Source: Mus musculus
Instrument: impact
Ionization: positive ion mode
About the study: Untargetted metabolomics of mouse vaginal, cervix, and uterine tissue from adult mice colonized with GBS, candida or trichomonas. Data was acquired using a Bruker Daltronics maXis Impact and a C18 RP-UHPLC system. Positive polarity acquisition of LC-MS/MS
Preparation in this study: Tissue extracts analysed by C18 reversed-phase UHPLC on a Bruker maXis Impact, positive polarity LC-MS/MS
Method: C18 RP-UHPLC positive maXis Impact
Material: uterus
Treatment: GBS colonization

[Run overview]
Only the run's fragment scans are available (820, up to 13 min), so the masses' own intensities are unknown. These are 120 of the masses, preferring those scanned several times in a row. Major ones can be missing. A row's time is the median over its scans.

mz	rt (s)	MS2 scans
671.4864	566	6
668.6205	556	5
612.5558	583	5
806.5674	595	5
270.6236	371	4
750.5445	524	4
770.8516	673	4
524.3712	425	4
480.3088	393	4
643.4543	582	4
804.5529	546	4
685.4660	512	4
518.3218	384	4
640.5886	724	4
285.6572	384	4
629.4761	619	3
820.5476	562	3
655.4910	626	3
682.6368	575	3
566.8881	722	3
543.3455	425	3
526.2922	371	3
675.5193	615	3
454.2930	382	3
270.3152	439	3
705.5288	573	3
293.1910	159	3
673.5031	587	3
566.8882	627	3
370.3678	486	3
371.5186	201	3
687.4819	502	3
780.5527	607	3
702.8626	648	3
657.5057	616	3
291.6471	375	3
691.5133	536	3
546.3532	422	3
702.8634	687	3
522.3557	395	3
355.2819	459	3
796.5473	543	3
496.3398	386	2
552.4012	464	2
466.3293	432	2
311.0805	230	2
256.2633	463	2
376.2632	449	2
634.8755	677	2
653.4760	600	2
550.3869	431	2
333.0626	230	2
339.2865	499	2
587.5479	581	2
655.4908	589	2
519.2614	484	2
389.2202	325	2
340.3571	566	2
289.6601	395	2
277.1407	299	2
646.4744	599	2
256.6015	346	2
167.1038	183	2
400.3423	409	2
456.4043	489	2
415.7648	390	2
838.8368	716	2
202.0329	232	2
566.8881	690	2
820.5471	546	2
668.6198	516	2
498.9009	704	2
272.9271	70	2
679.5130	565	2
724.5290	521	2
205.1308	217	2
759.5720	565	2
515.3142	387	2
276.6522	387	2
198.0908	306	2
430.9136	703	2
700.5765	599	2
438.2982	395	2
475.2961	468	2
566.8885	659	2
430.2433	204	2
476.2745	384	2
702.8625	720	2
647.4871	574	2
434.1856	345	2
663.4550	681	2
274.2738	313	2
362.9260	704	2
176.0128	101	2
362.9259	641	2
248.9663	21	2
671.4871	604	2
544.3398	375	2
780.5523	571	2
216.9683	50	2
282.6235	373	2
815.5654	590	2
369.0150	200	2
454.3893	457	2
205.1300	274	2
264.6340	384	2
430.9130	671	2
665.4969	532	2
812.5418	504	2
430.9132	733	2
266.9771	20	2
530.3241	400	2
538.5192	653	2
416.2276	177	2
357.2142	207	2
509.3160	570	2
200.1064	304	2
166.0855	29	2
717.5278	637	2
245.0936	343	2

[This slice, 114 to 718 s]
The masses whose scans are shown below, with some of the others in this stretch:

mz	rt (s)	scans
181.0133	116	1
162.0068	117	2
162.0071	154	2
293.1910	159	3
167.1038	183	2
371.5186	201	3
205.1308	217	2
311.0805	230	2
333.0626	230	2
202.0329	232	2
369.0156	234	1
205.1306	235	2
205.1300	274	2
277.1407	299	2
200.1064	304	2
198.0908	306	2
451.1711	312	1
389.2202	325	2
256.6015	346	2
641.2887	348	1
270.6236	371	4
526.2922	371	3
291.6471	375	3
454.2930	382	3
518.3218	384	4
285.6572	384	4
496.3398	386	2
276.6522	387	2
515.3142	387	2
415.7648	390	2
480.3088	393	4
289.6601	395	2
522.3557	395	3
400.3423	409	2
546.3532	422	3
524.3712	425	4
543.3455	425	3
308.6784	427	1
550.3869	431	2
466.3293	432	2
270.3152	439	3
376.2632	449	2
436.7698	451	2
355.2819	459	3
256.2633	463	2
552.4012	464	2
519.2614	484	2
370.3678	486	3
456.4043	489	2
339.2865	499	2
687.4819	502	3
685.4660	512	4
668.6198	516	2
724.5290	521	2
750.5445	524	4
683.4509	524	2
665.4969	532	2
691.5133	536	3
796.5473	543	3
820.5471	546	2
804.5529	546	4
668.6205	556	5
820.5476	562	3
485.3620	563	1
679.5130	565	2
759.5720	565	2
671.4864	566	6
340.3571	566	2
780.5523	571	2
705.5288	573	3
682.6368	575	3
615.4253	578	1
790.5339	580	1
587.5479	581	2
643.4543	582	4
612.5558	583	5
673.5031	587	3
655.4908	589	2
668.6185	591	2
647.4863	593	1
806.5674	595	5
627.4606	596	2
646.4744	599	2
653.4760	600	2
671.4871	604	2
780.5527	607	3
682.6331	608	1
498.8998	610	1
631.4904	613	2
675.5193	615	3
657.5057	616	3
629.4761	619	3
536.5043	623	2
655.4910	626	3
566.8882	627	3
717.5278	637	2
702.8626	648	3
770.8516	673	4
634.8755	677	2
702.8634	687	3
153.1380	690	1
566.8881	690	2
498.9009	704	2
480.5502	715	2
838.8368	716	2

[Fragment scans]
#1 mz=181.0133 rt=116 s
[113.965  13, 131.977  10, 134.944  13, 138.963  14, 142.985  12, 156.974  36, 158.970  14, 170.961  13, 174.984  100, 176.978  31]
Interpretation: Reads as inorganic or metal-containing ion. Confidence 0.80.

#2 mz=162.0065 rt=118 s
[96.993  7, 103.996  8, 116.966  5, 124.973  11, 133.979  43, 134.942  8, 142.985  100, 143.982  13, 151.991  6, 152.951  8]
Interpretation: Reads as inorganic or metal-containing ion. Confidence 0.80.

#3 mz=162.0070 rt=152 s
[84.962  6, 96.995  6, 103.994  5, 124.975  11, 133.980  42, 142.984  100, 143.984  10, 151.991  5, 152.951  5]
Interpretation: Reads as inorganic or metal-containing ion. Confidence 0.80.

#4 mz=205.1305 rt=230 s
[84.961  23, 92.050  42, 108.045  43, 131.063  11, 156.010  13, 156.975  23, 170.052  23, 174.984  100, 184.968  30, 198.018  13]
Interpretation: Reads as inorganic or metal-containing ion. This scan alone may not settle the call. Confidence 0.78.

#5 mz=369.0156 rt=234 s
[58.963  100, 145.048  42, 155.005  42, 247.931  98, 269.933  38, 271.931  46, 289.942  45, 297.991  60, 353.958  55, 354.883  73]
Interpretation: Reads as inorganic or metal-containing ion. Confidence 0.65.

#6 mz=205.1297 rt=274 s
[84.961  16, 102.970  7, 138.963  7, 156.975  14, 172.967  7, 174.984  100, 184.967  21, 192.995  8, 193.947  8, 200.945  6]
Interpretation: Reads as inorganic or metal-containing ion. Confidence 0.80.

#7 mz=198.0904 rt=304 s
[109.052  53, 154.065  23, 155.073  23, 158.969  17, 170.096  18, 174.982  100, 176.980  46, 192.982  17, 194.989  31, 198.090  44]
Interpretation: Losses from the precursor: CO to 170.096. No confident formula. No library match.

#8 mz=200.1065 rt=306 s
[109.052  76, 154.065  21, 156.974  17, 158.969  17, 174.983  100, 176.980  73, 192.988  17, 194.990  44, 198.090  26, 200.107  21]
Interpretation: C13H14NO+; most likely C13H13NO as [M+H]+. No structure assigned. Much of the strong signal is not assigned to this ion.

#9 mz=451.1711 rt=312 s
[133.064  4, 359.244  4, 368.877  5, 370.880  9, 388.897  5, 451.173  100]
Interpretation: Tentative composition C24H28NaO7+. This ion alone may not settle the call.

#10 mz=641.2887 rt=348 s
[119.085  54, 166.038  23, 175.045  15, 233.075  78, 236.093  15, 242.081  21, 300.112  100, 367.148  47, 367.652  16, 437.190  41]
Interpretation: No confident formula. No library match.

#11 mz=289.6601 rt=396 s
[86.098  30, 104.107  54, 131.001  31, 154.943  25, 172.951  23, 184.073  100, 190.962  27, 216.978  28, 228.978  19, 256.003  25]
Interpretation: No confident formula. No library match.

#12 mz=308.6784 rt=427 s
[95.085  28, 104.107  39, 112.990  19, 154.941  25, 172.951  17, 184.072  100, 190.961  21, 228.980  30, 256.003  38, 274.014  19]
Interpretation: No confident formula. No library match.

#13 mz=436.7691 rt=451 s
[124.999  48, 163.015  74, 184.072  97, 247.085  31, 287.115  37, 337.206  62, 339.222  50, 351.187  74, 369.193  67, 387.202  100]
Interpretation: No confident formula. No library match.

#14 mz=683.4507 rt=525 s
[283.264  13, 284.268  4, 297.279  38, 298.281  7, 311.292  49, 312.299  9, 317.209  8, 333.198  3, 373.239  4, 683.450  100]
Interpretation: Tentative composition C39H64NaO8+. This scan alone may not settle the call.

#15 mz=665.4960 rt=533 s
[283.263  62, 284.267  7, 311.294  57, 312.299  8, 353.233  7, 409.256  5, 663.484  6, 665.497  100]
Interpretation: Tentative composition C37H70NaO8+.
Annotated peaks: 283.263 C18H35O2+; 311.294 C20H39O2+; 353.233 C20H33O5+; 409.256 C21H38NaO6+; 665.497 precursor

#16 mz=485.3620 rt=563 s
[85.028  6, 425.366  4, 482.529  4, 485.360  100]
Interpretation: Tentative composition C31H49O4+.

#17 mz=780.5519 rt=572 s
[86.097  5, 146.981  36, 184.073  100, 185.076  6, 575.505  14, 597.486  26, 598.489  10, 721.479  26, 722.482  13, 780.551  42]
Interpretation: Tentative composition C42H80NNaO8P+. Confidence 0.62.
Annotated peaks: 86.097 C5H12N+; 146.981 C2H5NaO4P+; 575.505 C37H67O4+; 721.479 C39H71NaO8P+; 780.551 precursor

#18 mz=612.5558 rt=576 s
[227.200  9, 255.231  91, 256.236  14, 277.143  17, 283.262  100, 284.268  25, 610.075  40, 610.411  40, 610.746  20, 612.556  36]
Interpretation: C37H74NO5+; most likely C37H74NO5 as [M]+. No structure assigned. This scan alone may not settle the call. Confidence 0.81.
Annotated peaks: 227.200 C14H27O2+; 255.231 C16H31O2+; 283.262 C18H35O2+; 612.556 precursor
Ranked candidates for C37H74NO5 [M]+: CCCCCCCCCCCCCCCC(=O)OCC[N+](C)(CCO)CCOC(=O)CCCCCCCCCCCCC (in silico): 15%; none of these: 85%

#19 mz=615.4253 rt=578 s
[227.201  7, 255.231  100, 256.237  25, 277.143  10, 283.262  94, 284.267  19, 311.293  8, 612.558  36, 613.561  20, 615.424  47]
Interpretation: Tentative composition C37H59O7+. Confidence 0.56.
Annotated peaks: 227.201 C14H27O2+; 255.231 C16H31O2+; 277.143 C16H21O4+; 283.262 C18H35O2+; 311.293 C20H39O2+; 615.424 precursor

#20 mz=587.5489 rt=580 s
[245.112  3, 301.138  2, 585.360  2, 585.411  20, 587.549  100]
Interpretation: Reads as inorganic or metal-containing ion. This scan alone may not settle the call. Confidence 0.78.

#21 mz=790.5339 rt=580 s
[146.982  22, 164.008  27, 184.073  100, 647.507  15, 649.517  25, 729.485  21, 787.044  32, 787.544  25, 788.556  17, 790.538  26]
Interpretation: Tentative composition C43H78NNaO8P+. This scan alone may not settle the call. Confidence 0.88.
Annotated peaks: 146.982 C2H5NaO4P+; 164.008 C2H8NNaO4P+; 790.538 precursor

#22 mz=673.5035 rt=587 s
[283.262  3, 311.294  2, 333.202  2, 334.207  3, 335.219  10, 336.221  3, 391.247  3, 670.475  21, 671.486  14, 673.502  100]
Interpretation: Tentative composition C39H70NaO7+. This scan alone may not settle the call.

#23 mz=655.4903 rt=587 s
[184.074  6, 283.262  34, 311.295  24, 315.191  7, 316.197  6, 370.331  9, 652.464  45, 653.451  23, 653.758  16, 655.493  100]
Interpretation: Tentative composition C39H68NaO6+. This scan alone may not settle the call.

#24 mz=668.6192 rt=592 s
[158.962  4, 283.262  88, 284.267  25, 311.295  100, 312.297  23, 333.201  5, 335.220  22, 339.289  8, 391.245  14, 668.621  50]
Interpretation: Tentative composition C41H82NO5+.
Annotated peaks: 283.262 C18H35O2+; 311.295 C20H39O2+; 339.289 C21H39O3+; 668.621 precursor

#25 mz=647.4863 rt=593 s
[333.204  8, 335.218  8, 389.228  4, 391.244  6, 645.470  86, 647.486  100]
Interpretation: Tentative composition C37H68NaO7+.

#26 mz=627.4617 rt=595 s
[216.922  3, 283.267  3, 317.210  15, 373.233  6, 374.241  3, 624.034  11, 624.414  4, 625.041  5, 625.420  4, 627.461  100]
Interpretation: Tentative composition C37H64NaO6+.

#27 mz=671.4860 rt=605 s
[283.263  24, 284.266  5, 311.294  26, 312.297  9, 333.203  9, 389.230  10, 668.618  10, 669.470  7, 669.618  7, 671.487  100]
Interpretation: C39H68NaO7+; most likely C39H68O7 as [M+Na]+. No structure assigned. This scan alone may not settle the call. Confidence 0.87.
Annotated peaks: 283.263 C18H35O2+; 311.294 C20H39O2+; 333.203 C18H30NaO4+; 389.230 C21H34NaO5+; 671.487 precursor

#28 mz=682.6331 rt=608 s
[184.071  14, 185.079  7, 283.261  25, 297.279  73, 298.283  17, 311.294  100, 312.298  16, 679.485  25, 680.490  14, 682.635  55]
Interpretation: Candidate ion formulas, none certain: C42H84NO5+ 0.24. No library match.

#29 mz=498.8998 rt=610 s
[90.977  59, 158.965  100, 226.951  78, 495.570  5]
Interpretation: Reads as salt cluster ion. Confidence 0.96.

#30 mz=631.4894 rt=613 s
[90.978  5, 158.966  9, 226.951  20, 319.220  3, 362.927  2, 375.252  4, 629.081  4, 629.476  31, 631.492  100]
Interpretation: Composition C37H68NaO6+; not identified further. This scan alone may not settle the call.

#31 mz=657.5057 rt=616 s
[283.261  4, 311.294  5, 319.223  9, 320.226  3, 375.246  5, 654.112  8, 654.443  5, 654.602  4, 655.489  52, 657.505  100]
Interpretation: Composition C39H70NaO6+; not identified further.

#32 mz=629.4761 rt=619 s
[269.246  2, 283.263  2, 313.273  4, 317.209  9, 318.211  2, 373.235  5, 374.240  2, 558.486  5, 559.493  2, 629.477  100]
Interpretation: Tentative composition C37H66NaO6+.
Annotated peaks: 283.263 C18H35O2+; 313.273 C19H37O3+; 317.209 C18H30NaO3+; 373.235 C21H34NaO4+; 629.477 precursor

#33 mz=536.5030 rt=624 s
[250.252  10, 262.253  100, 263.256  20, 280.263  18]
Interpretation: Tentatively the lipid Cer 34:2;O2 (C34H65NO3, [M+H]+). Confidence 0.54.
Annotated peaks: 250.252 C17H32N+; 262.253 C18H32N+; 280.263 C18H34NO+

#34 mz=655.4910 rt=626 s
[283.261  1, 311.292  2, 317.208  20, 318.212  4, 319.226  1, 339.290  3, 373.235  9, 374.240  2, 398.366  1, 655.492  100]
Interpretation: Tentative composition C39H68NaO6+.
Annotated peaks: 317.208 C18H30NaO3+; 319.226 C20H31O3+; 339.290 C21H39O3+; 373.235 C21H34NaO4+; 655.492 precursor

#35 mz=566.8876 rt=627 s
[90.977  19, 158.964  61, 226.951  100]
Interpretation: Reads as salt cluster ion. Confidence 0.80.

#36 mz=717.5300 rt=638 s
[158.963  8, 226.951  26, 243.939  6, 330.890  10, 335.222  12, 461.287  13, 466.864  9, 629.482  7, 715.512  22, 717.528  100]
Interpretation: Tentative composition C41H74NaO8+. This scan alone may not settle the call.

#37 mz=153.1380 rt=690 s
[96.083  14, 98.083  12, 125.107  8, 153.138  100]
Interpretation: Tentative composition C9H17N2+.

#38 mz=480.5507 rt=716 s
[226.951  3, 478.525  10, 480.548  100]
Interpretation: Tentative composition C33H70N+. This scan alone may not settle the call.

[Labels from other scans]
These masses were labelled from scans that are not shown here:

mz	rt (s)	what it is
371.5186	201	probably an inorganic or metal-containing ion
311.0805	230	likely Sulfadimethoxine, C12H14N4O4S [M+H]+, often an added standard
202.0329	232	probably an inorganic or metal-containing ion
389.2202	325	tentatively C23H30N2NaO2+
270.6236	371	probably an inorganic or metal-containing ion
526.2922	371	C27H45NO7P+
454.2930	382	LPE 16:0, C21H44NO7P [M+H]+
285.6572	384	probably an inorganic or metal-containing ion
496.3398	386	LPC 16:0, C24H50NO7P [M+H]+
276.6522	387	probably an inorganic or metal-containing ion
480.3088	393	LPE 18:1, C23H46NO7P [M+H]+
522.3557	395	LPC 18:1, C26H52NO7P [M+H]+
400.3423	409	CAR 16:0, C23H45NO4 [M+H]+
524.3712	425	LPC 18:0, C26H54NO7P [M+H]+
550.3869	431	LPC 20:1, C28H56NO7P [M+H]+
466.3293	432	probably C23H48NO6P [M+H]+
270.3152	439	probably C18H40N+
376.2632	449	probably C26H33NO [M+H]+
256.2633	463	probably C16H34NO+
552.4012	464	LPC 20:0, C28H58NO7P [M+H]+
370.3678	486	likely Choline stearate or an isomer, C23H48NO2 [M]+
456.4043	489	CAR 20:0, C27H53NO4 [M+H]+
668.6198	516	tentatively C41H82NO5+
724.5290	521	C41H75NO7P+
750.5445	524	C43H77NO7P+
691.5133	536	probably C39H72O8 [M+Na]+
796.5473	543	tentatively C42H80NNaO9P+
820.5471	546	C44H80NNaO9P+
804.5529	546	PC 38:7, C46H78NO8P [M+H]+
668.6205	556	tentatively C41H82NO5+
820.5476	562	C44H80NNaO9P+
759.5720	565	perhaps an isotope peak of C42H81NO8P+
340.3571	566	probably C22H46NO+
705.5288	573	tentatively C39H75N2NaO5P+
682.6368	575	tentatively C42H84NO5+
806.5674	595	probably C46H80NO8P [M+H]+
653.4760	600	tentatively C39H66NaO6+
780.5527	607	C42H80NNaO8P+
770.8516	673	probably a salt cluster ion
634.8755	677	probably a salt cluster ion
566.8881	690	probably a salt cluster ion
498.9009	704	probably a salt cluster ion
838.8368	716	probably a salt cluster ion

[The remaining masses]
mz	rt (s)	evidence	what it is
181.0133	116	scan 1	probably an inorganic or metal-containing ion
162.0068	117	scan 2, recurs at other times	probably an inorganic or metal-containing ion (perhaps background, or a peak's tail)
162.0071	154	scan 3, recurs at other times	probably an inorganic or metal-containing ion (perhaps background, or a peak's tail)
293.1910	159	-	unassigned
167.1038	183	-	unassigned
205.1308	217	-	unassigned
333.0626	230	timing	probably [M+Na]+ of the molecule that gives 311.0805 (likely Sulfadimethoxine), often an added standard
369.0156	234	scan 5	probably an inorganic or metal-containing ion
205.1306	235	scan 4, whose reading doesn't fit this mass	unassigned
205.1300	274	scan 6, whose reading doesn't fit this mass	unassigned
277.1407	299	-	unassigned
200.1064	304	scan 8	probably C13H13NO [M+H]+ (the spectrum may be mixed)
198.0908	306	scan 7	unassigned
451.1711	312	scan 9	tentatively C24H28NaO7+
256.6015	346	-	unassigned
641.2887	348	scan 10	unassigned
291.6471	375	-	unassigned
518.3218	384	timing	probably [M+Na]+ of the molecule that gives 496.3398 (LPC 16:0)
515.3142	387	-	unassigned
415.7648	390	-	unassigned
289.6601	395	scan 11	unassigned
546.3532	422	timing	probably [M+Na]+ of the molecule that gives 524.3712 (LPC 18:0)
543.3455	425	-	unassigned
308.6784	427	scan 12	unassigned
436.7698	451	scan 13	unassigned
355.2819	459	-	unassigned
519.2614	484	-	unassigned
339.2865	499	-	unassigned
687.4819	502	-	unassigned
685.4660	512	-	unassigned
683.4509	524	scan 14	tentatively C39H64NaO8+
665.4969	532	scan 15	tentatively C37H70NaO8+
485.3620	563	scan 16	tentatively C31H49O4+
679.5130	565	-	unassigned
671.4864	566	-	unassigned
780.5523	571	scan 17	tentatively C42H80NNaO8P+
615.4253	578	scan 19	tentatively C37H59O7+
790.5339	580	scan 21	tentatively C43H78NNaO8P+
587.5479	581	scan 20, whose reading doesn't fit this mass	unassigned
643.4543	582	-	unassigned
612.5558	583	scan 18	probably C37H74NO5 [M]+
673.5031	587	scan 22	tentatively C39H70NaO7+
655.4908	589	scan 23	tentatively C39H68NaO6+
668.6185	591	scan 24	tentatively C41H82NO5+
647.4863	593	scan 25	tentatively C37H68NaO7+
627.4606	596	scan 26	tentatively C37H64NaO6+
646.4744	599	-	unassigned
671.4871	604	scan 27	probably C39H68O7 [M+Na]+
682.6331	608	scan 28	unassigned
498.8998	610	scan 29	probably a salt cluster ion
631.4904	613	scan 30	probably C37H68NaO6+
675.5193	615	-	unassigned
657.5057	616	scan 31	probably C39H70NaO6+
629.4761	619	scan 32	tentatively C37H66NaO6+
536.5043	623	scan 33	tentatively Cer 34:2;O2, C34H65NO3 [M+H]+
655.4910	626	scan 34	tentatively C39H68NaO6+
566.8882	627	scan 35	probably a salt cluster ion
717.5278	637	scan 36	tentatively C41H74NaO8+
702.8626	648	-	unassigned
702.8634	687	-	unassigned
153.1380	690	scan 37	tentatively C9H17N2+
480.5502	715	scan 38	tentatively C33H70N+

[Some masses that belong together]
- At 230 s, 2 masses probably come from one molecule, likely Sulfadimethoxine (C12H14N4O4S), often an added standard: 311.0805 [M+H]+ and 333.0626 [M+Na]+.
- At 386 s, 2 masses probably come from one molecule, LPC 16:0 (C24H50NO7P): 496.3398 [M+H]+ and 518.3218 [M+Na]+.
- At 425 s, 2 masses probably come from one molecule, LPC 18:0 (C26H54NO7P): 524.3712 [M+H]+ and 546.3532 [M+Na]+.